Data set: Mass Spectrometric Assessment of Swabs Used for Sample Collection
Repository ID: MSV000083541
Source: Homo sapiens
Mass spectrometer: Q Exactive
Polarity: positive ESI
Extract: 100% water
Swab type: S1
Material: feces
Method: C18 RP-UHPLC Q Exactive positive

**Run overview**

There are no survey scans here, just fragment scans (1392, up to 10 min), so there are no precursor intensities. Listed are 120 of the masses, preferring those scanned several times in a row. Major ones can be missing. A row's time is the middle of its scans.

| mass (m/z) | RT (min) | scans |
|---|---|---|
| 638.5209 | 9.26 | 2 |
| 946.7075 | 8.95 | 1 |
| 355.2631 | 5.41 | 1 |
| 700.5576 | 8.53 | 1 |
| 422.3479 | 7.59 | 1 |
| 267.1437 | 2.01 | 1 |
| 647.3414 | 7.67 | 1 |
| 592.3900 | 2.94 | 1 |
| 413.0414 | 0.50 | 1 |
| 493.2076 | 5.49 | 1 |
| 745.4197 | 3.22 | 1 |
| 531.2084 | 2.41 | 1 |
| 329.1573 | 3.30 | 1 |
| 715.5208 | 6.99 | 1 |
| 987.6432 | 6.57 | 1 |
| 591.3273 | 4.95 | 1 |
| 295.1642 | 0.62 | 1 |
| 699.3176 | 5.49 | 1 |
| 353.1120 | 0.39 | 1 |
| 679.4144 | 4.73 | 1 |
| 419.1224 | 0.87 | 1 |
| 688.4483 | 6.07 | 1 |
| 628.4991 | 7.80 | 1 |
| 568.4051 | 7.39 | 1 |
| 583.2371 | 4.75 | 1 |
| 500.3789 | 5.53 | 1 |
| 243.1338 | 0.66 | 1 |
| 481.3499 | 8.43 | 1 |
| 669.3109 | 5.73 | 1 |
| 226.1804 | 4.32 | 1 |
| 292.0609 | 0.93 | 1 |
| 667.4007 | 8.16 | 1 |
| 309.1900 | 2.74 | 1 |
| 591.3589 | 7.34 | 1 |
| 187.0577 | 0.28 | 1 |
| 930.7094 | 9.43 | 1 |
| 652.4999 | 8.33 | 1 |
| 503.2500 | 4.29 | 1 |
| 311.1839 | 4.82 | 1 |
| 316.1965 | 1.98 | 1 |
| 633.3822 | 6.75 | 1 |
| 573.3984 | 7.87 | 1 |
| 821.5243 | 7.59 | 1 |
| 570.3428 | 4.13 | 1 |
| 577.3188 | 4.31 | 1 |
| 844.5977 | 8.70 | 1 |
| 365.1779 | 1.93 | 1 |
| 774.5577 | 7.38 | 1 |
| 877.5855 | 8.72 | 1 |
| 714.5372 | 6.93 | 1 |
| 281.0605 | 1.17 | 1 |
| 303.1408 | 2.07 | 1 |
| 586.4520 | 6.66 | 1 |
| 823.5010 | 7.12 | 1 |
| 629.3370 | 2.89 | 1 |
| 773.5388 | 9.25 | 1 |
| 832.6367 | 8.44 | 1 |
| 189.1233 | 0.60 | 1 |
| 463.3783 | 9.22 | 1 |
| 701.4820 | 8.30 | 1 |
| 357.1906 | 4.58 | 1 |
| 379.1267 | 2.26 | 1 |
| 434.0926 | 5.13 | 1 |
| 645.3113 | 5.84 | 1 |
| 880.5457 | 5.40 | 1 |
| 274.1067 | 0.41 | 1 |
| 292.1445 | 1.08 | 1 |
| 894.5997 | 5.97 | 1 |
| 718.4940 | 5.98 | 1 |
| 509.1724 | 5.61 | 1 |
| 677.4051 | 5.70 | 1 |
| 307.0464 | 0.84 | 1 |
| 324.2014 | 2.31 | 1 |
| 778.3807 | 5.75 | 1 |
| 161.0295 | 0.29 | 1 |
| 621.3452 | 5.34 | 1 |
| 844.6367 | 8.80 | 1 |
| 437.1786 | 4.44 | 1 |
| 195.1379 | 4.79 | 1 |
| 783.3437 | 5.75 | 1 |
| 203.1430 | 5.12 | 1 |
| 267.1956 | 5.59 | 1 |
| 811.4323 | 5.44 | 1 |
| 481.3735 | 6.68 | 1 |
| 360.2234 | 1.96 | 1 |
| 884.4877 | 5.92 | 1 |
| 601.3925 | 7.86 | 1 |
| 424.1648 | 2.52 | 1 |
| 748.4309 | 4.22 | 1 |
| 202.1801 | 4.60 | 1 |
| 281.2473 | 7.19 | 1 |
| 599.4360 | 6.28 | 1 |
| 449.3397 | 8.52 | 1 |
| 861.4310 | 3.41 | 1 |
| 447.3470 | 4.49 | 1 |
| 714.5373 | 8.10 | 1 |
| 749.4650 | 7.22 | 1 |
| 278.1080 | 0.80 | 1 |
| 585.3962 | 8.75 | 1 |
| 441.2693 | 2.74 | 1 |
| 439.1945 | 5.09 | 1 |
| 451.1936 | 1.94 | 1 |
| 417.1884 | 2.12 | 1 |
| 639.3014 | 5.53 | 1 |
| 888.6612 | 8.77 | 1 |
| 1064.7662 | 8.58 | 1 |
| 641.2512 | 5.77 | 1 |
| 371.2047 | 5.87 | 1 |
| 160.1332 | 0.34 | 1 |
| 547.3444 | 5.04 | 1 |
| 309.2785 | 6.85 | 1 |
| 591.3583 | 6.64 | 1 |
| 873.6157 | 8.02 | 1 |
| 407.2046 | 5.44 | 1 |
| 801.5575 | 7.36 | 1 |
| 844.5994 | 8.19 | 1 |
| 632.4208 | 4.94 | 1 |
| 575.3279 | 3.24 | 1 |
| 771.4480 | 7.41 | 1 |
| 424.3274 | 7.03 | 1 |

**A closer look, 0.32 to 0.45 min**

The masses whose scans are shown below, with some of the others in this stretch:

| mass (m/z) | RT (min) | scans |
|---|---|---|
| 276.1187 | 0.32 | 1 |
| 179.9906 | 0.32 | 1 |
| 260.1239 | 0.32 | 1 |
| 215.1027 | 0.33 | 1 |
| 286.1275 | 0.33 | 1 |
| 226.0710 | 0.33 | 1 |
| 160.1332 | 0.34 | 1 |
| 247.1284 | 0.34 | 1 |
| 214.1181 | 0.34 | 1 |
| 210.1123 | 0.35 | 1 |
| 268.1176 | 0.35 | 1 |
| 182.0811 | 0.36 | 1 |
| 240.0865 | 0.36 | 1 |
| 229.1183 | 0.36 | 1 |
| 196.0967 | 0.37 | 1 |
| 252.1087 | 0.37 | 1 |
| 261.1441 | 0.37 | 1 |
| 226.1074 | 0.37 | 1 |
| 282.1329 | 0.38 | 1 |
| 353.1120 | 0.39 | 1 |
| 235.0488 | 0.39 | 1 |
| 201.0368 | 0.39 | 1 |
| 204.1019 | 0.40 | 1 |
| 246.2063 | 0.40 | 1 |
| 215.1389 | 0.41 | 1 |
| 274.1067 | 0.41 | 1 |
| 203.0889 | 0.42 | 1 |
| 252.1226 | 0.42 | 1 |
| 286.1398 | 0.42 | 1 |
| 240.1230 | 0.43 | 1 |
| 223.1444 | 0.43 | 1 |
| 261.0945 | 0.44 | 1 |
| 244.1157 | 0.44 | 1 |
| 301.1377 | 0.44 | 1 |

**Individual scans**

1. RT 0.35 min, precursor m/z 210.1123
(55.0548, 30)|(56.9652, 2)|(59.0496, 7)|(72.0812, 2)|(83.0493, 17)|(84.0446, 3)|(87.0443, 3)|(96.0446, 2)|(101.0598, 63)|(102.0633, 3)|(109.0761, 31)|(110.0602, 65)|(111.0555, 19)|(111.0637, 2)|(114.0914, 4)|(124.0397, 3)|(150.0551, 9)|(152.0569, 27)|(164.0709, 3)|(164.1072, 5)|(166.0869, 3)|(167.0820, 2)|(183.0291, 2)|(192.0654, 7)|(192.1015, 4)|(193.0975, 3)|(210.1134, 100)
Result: Composition C11H16NO3+; not identified further. Confidence 0.99.
Ranked candidates for C11H15NO3 [M+H]+: 0.06 5-(4-methyl-2-oxo-1-pyridinyl)pentanoic acid, Cc1ccn(CCCCC(=O)O)c(=O)c1; 0.04 5-(3-methyl-2-oxo-1-pyridinyl)pentanoic acid, Cc1cccn(CCCCC(=O)O)c1=O; 0.90 other
Assigned peaks: 55.0548 C4H7+ loss of C7H9NO3; 59.0496 C3H7O+ loss of C8H9NO2; 83.0493 C5H7O+ loss of C6H9NO2; 84.0446 C4H6NO+ loss of C7H10O2; 87.0443 C4H7O2+ loss of C7H9NO; 101.0598 C5H9O2+ loss of C6H7NO; 110.0602 C6H8NO+ loss of C5H8O2; 114.0914 C6H12NO+ loss of C5H4O2; 124.0397 C6H6NO2+ loss of C5H10O; 150.0551 C8H8NO2+ loss of C3H8O; 164.0709 C9H10NO2+ loss of C2H6O; 164.1072 C10H14NO+ loss of CH2O2; 166.0869 C9H12NO2+ loss of C2H4O; 192.1015 C11H14NO2+ loss of H2O; 210.1134 C11H16NO3+ (precursor)

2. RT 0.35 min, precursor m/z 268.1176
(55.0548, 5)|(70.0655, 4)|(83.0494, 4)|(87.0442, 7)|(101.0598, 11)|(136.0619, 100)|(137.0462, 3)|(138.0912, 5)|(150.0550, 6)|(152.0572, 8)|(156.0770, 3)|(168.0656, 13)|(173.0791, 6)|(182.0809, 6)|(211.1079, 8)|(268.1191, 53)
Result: Best ion formula, uncertain: C13H18NO5+. This scan alone may not settle the call.

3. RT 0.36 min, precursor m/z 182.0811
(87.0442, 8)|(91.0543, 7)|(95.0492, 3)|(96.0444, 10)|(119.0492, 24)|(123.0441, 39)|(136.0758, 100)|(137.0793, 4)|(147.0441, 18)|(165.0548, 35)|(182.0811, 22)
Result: [M+H]+, C9H11NO3, c1cc(O)ccc1CC(N)C(=O)O, Tyrosine [level 2]. Compound class: Organic acids and derivatives > Carboxylic acids and derivatives.
Assigned peaks: 91.0543 C7H7+ loss of C2H5NO3; 95.0492 C6H7O+ loss of C3H5NO2; 119.0492 C8H7O+ loss of CH5NO2; 123.0441 C7H7O2+ loss of C2H5NO; 136.0758 C8H10NO+ loss of CH2O2; 147.0441 C9H7O2+ loss of H2O + NH3; 165.0548 C9H9O3+ loss of NH3; 182.0811 C9H12NO3+ (precursor)

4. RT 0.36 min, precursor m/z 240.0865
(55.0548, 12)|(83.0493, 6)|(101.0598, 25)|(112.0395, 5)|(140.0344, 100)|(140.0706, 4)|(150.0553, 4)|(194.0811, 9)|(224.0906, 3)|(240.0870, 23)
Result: C11H14NO5+; most likely C11H13NO5 as [M+H]+. No structure assigned. Confidence 0.93. Class: Pyridines and derivatives.
Assigned peaks: 55.0548 C4H7+ loss of C7H7NO5; 83.0493 C5H7O+ loss of C6H7NO4; 101.0598 C5H9O2+ loss of C6H5NO3; 112.0395 C5H6NO2+ loss of C6H8O3; 140.0344 C6H6NO3+ loss of C5H8O2; 140.0706 C7H10NO2+ loss of C4H4O3; 194.0811 C10H12NO3+ loss of CH2O2; 240.0870 C11H14NO5+ (precursor)

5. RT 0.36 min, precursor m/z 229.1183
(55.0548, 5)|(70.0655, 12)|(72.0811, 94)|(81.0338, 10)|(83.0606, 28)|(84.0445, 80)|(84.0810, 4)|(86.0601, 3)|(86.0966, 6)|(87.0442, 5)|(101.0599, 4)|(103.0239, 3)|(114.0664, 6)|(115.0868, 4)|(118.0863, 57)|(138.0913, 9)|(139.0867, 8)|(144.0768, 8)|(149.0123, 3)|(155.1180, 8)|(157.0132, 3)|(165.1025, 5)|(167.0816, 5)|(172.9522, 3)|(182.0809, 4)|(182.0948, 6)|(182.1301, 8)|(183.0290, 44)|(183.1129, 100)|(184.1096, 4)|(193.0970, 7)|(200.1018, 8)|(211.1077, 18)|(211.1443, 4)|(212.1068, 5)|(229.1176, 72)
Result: Composition C10H17N2O4+; not identified further. Confidence 1.00. Class: Carboxylic acids and derivatives.
Ranked candidates for C10H16N2O4 [M+H]+: 0.18 Pyroglutamylvaline, CC(C)C(NC(=O)C1CCC(=O)N1)C(=O)O; 0.03 3-(3,6-dioxo-5-propan-2-ylpiperazin-2-yl)propanoic acid, CC(C)C1NC(=O)C(CCC(=O)O)NC1=O; 0.79 other
Assigned peaks: 55.0548 C4H7+ loss of C6H10N2O4; 70.0655 C4H8N+ loss of C6H9NO4; 72.0811 C4H10N+ loss of C6H7NO4; 81.0338 C5H5O+ loss of C5H12N2O3; 83.0606 C4H7N2+ loss of C6H10O4; 84.0445 C4H6NO+ loss of C6H11NO3; 86.0966 C5H12N+ loss of C5H5NO4; 87.0442 C4H7O2+ loss of C6H10N2O2; 101.0599 C5H9O2+ loss of C5H8N2O2; 118.0863 C5H12NO2+ loss of C5H5NO2; 138.0913 C8H12NO+ loss of C2H5NO3; 139.0867 C7H11N2O+ loss of C3H6O3; 155.1180 C8H15N2O+ loss of C2H2O3; 165.1025 C9H13N2O+ loss of CH2O2 + H2O; 167.0816 C8H11N2O2+ loss of C2H6O2; 183.1129 C9H15N2O2+ loss of CH2O2; 193.0970 C10H13N2O2+ loss of 2 H2O; 211.1077 C10H15N2O3+ loss of H2O; 229.1176 C10H17N2O4+ (precursor)

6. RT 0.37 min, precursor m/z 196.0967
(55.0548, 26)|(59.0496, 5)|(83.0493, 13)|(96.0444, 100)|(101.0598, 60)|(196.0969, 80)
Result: Composition C10H14NO3+; not identified further. Confidence 0.99.
Ranked candidates for C10H13NO3 [M+H]+: 0.14 5-(4-oxo-1-pyridinyl)pentanoic acid, O=C(O)CCCCn1ccc(=O)cc1; 0.03 O=C([O-])CCCC[n+]1cccc(O)c1 (in silico); 0.83 other
Assigned peaks: 55.0548 C4H7+ loss of C6H7NO3; 59.0496 C3H7O+ loss of C7H7NO2; 83.0493 C5H7O+ loss of C5H7NO2; 96.0444 C5H6NO+ loss of C5H8O2; 101.0598 C5H9O2+ loss of C5H5NO; 196.0969 C10H14NO3+ (precursor)

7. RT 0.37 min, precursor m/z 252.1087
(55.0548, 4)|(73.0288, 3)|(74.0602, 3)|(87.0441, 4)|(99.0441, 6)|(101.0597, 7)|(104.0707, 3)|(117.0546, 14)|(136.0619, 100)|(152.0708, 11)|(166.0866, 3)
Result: Tentatively Deoxyadenosine, Nc1ncnc2c1ncn2C1CC(O)C(CO)O1 (C10H13N5O3, [M+H]+). Confidence 0.53.
Ranked candidates for C10H13N5O3 [M+H]+: 0.53 Deoxyadenosine, Nc1ncnc2c1ncn2C1CC(O)C(CO)O1; 0.05 5'-deoxyadenosine, CC1OC(n2cnc3c(N)ncnc32)C(O)C1O; 0.42 other
Assigned peaks: 87.0441 C4H7O2+ loss of C6H7N5O; 99.0441 C5H7O2+ loss of C5H7N5O; 101.0597 C5H9O2+ loss of C5H5N5O; 117.0546 C5H9O3+ loss of C5H5N5; 136.0619 C5H6N5+ loss of C5H8O3; 152.0708 C8H10NO2+ loss of C2H4N4O

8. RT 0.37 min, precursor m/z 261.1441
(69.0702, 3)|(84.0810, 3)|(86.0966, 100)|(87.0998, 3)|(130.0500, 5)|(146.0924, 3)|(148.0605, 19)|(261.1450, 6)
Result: [M+H]+, C11H20N2O5, CC(C)CC(N)C(=O)NC(CCC(=O)O)C(=O)O, Leu-Glu [level 2] A positional isomer or stereoisomer could give the same spectrum. Belongs to Organic acids and derivatives / Carboxylic acids and derivatives.
Assigned peaks: 69.0702 C5H9+ loss of C6H12N2O5; 84.0810 C5H10N+ loss of C6H11NO5; 86.0966 C5H12N+ loss of C6H9NO5; 130.0500 C5H8NO3+ loss of C6H13NO2; 148.0605 C5H10NO4+ loss of C6H11NO; 261.1450 C11H21N2O5+ (precursor)

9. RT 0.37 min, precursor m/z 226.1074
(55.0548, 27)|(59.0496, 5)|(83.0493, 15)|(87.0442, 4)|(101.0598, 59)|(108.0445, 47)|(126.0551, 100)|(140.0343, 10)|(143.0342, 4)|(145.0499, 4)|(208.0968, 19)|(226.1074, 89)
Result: C11H16NO4+; most likely C11H15NO4 as [M+H]+. No structure assigned. Confidence 0.86.
Assigned peaks: 55.0548 C4H7+ loss of C7H9NO4; 59.0496 C3H7O+ loss of C8H9NO3; 83.0493 C5H7O+ loss of C6H9NO3; 87.0442 C4H7O2+ loss of C7H9NO2; 101.0598 C5H9O2+ loss of C6H7NO2; 108.0445 C6H6NO+ loss of C5H10O3; 126.0551 C6H8NO2+ loss of C5H8O2; 140.0343 C6H6NO3+ loss of C5H10O; 208.0968 C11H14NO3+ loss of H2O; 226.1074 C11H16NO4+ (precursor)

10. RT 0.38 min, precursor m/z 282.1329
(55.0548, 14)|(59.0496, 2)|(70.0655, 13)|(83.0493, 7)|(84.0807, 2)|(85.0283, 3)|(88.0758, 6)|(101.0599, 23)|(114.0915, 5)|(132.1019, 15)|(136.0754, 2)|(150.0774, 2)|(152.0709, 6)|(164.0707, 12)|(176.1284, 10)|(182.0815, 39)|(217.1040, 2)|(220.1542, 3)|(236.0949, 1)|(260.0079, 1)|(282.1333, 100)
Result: Best ion formula, uncertain: C14H20NO5+. Another ion of the same compound would help confirm this. Confidence 0.70.
Assigned peaks: 55.0548 C4H7+; 59.0496 C3H7O+; 70.0655 C4H8N+; 83.0493 C5H7O+ loss of C9H13NO4; 84.0807 C5H10N+ loss of C9H10O5; 85.0283 C4H5O2+ loss of C10H15NO3; 88.0758 C4H10NO+ loss of C10H10O4; 101.0599 C5H9O2+ loss of C9H11NO3; 114.0915 C6H12NO+ loss of C8H8O4; 132.1019 C6H14NO2+ loss of C8H6O3; 136.0754 C8H10NO+ loss of C6H10O4; 152.0709 C8H10NO2+ loss of C6H10O3; 164.0707 C9H10NO2+ loss of C5H10O3; 182.0815 C9H12NO3+ loss of C5H8O2; 282.1333 C14H20NO5+ (precursor)

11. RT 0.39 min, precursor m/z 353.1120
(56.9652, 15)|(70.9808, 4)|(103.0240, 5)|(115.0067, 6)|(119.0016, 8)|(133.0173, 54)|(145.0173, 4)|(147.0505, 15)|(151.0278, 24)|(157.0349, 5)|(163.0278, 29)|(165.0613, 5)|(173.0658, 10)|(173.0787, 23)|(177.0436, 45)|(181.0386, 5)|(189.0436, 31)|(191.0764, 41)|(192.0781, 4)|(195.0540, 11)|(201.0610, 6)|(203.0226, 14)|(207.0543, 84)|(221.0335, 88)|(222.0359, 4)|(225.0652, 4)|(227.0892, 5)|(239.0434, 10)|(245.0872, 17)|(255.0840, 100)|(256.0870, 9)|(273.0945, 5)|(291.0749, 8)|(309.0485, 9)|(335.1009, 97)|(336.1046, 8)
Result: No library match. No confident formula. Mass differences fit H2O to 335.1009, C6H10O4 to 207.0543.

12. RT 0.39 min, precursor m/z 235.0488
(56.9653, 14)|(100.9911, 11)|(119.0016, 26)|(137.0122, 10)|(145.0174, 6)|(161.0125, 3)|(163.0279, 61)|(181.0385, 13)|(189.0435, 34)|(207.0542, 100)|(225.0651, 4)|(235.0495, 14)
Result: Likely metal adduct ion. Confidence 0.90.

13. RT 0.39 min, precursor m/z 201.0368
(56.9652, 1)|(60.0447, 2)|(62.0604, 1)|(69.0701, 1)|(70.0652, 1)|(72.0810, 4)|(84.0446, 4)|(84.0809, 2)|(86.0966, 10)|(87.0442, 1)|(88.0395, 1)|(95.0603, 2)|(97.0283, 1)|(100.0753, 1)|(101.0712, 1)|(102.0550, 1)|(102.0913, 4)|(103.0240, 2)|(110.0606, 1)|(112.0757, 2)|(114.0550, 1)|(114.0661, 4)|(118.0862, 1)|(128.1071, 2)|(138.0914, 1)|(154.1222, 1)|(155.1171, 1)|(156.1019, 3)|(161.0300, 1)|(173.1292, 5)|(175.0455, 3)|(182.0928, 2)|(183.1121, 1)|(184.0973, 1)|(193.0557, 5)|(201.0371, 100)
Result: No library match. No confident formula. By mass alone: 87.0442 C4H7O2+.

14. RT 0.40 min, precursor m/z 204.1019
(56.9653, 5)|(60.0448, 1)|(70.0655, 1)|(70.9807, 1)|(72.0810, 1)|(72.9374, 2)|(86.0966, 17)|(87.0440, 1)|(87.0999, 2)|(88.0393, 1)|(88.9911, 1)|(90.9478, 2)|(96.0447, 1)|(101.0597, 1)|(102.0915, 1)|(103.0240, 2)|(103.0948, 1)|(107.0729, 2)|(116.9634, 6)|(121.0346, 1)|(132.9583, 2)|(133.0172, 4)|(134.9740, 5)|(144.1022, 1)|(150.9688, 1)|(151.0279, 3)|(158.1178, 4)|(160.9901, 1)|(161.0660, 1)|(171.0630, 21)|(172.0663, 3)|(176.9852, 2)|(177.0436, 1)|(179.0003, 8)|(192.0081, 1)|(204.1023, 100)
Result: Best ion formula, uncertain: C12H14NO2+. Another ion of the same compound would help confirm this.

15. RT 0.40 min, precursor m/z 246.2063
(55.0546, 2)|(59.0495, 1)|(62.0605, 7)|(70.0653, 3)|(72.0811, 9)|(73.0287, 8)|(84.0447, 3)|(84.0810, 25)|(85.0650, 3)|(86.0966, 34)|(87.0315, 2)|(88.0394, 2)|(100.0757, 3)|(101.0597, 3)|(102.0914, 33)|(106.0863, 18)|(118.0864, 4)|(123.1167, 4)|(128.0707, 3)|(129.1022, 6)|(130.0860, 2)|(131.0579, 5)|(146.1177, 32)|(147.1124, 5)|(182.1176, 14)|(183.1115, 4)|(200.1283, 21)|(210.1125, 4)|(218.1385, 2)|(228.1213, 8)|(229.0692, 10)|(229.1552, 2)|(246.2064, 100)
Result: Composition C13H28NO3+; not identified further. Confidence 0.99.
Ranked candidates for C13H27NO3 [M+H]+: 0.13 CC1(C)CC(O)CC(C)(C)N1CCOCCO (in silico); 0.04 CC(C)(O)CON1C(C)(C)CC(O)CC1(C)C; 0.83 other
Assigned peaks: 55.0546 C4H7+ loss of C9H21NO3; 62.0605 C2H8NO+ loss of C11H20O2; 70.0653 C4H8N+ loss of C9H20O3; 72.0811 C4H10N+ loss of C9H18O3; 73.0287 C3H5O2+ loss of C10H23NO; 84.0447 C4H6NO+; 84.0810 C5H10N+ loss of C8H18O3; 85.0650 C5H9O+ loss of C8H19NO2; 86.0966 C5H12N+ loss of C8H16O3; 88.0394 C3H6NO2+ loss of C10H22O; 100.0757 C5H10NO+ loss of C8H18O2; 101.0597 C5H9O2+ loss of C8H19NO; 102.0914 C5H12NO+ loss of C8H16O2; 106.0863 C4H12NO2+ loss of C9H16O; 118.0864 C5H12NO2+ loss of C8H16O; 123.1167 C9H15+; 128.0707 C6H10NO2+; 130.0860 C6H12NO2+ loss of C7H16O; 146.1177 C7H16NO2+ loss of C6H12O; 246.2064 C13H28NO3+ (precursor)

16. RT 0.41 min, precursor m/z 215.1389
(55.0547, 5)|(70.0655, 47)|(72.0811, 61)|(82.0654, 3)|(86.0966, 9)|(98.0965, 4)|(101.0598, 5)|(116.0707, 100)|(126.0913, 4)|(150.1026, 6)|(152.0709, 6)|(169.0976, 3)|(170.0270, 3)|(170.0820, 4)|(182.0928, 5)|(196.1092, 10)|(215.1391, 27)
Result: [M+H]+ of C10H18N2O3. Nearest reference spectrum Valylproline, C(=O)(C(N)C(C)C)N1CCCC1C(=O)O; the fit is partial, so an isomer is as likely. Compound class: Organic acids and derivatives > Carboxylic acids and derivatives.
Assigned peaks: 55.0547 C4H7+ loss of C6H12N2O3; 70.0655 C4H8N+ loss of C6H11NO3; 72.0811 C4H10N+ loss of C6H9NO3; 86.0966 C5H12N+ loss of C5H7NO3; 116.0707 C5H10NO2+ loss of C5H9NO; 152.0709 C8H10NO2+; 170.0820 C8H12NO3+ loss of C2H7N; 215.1391 C10H19N2O3+ (precursor)

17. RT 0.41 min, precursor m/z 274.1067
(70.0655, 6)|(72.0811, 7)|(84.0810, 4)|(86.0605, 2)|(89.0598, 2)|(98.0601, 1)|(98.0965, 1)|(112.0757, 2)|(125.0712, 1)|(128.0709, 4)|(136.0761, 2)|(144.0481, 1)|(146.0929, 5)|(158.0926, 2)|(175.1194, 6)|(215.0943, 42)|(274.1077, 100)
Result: Best ion formula, uncertain: C15H16NO4+. This scan alone may not settle the call. Confidence 0.66.
Assigned peaks: 70.0655 C4H8N+; 72.0811 C4H10N+; 84.0810 C5H10N+ loss of C10H6O4; 86.0605 C4H8NO+ loss of C11H8O3; 128.0709 C6H10NO2+ loss of C9H6O2; 215.0943 C13H13NO2+•; 274.1077 C15H16NO4+ (precursor)

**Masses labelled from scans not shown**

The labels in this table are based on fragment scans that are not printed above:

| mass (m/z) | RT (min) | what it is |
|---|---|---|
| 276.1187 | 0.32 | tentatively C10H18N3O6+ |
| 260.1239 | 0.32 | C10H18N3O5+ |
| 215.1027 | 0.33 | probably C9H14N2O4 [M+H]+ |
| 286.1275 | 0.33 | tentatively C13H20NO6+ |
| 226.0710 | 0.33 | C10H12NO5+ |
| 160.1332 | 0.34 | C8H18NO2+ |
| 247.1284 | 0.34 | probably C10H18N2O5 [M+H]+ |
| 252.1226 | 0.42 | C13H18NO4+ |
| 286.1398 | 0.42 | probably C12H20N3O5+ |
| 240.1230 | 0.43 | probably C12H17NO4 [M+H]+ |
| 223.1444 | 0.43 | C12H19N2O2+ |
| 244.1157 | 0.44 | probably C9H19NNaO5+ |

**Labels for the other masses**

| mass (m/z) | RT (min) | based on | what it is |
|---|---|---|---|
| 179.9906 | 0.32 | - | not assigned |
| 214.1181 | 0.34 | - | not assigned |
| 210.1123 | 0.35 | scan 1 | C11H16NO3+ |
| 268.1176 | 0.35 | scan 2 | tentatively C13H18NO5+ |
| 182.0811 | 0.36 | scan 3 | putatively Tyrosine, C9H11NO3 [M+H]+ |
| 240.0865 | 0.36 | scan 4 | probably C11H13NO5 [M+H]+ |
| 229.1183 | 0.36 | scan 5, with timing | probably [M+H-H2O]+ of the molecule that gives 247.1284 (C10H18N2O5) |
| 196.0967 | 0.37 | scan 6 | C10H14NO3+ |
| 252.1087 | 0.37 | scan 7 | tentatively Deoxyadenosine, C10H13N5O3 [M+H]+ |
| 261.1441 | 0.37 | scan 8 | putatively Leu-Glu or an isomer, C11H20N2O5 [M+H]+ |
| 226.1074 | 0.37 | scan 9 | probably C11H15NO4 [M+H]+ |
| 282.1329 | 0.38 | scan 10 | tentatively C14H20NO5+ |
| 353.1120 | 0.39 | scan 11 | not assigned |
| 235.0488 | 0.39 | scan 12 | probably a metal adduct ion |
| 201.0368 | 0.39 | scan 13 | not assigned |
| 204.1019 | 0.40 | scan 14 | tentatively C12H14NO2+ |
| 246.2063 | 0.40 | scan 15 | C13H28NO3+ |
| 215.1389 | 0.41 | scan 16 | tentatively Valylproline or an isomer, C10H18N2O3 [M+H]+ |
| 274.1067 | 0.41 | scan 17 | tentatively C15H16NO4+ |
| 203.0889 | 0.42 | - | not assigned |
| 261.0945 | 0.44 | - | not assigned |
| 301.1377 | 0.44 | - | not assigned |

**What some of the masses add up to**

- At 0.34 min, 2 masses probably come from one molecule, C10H18N2O5: 247.1284 [M+H]+ and 229.1183 [M+H-H2O]+.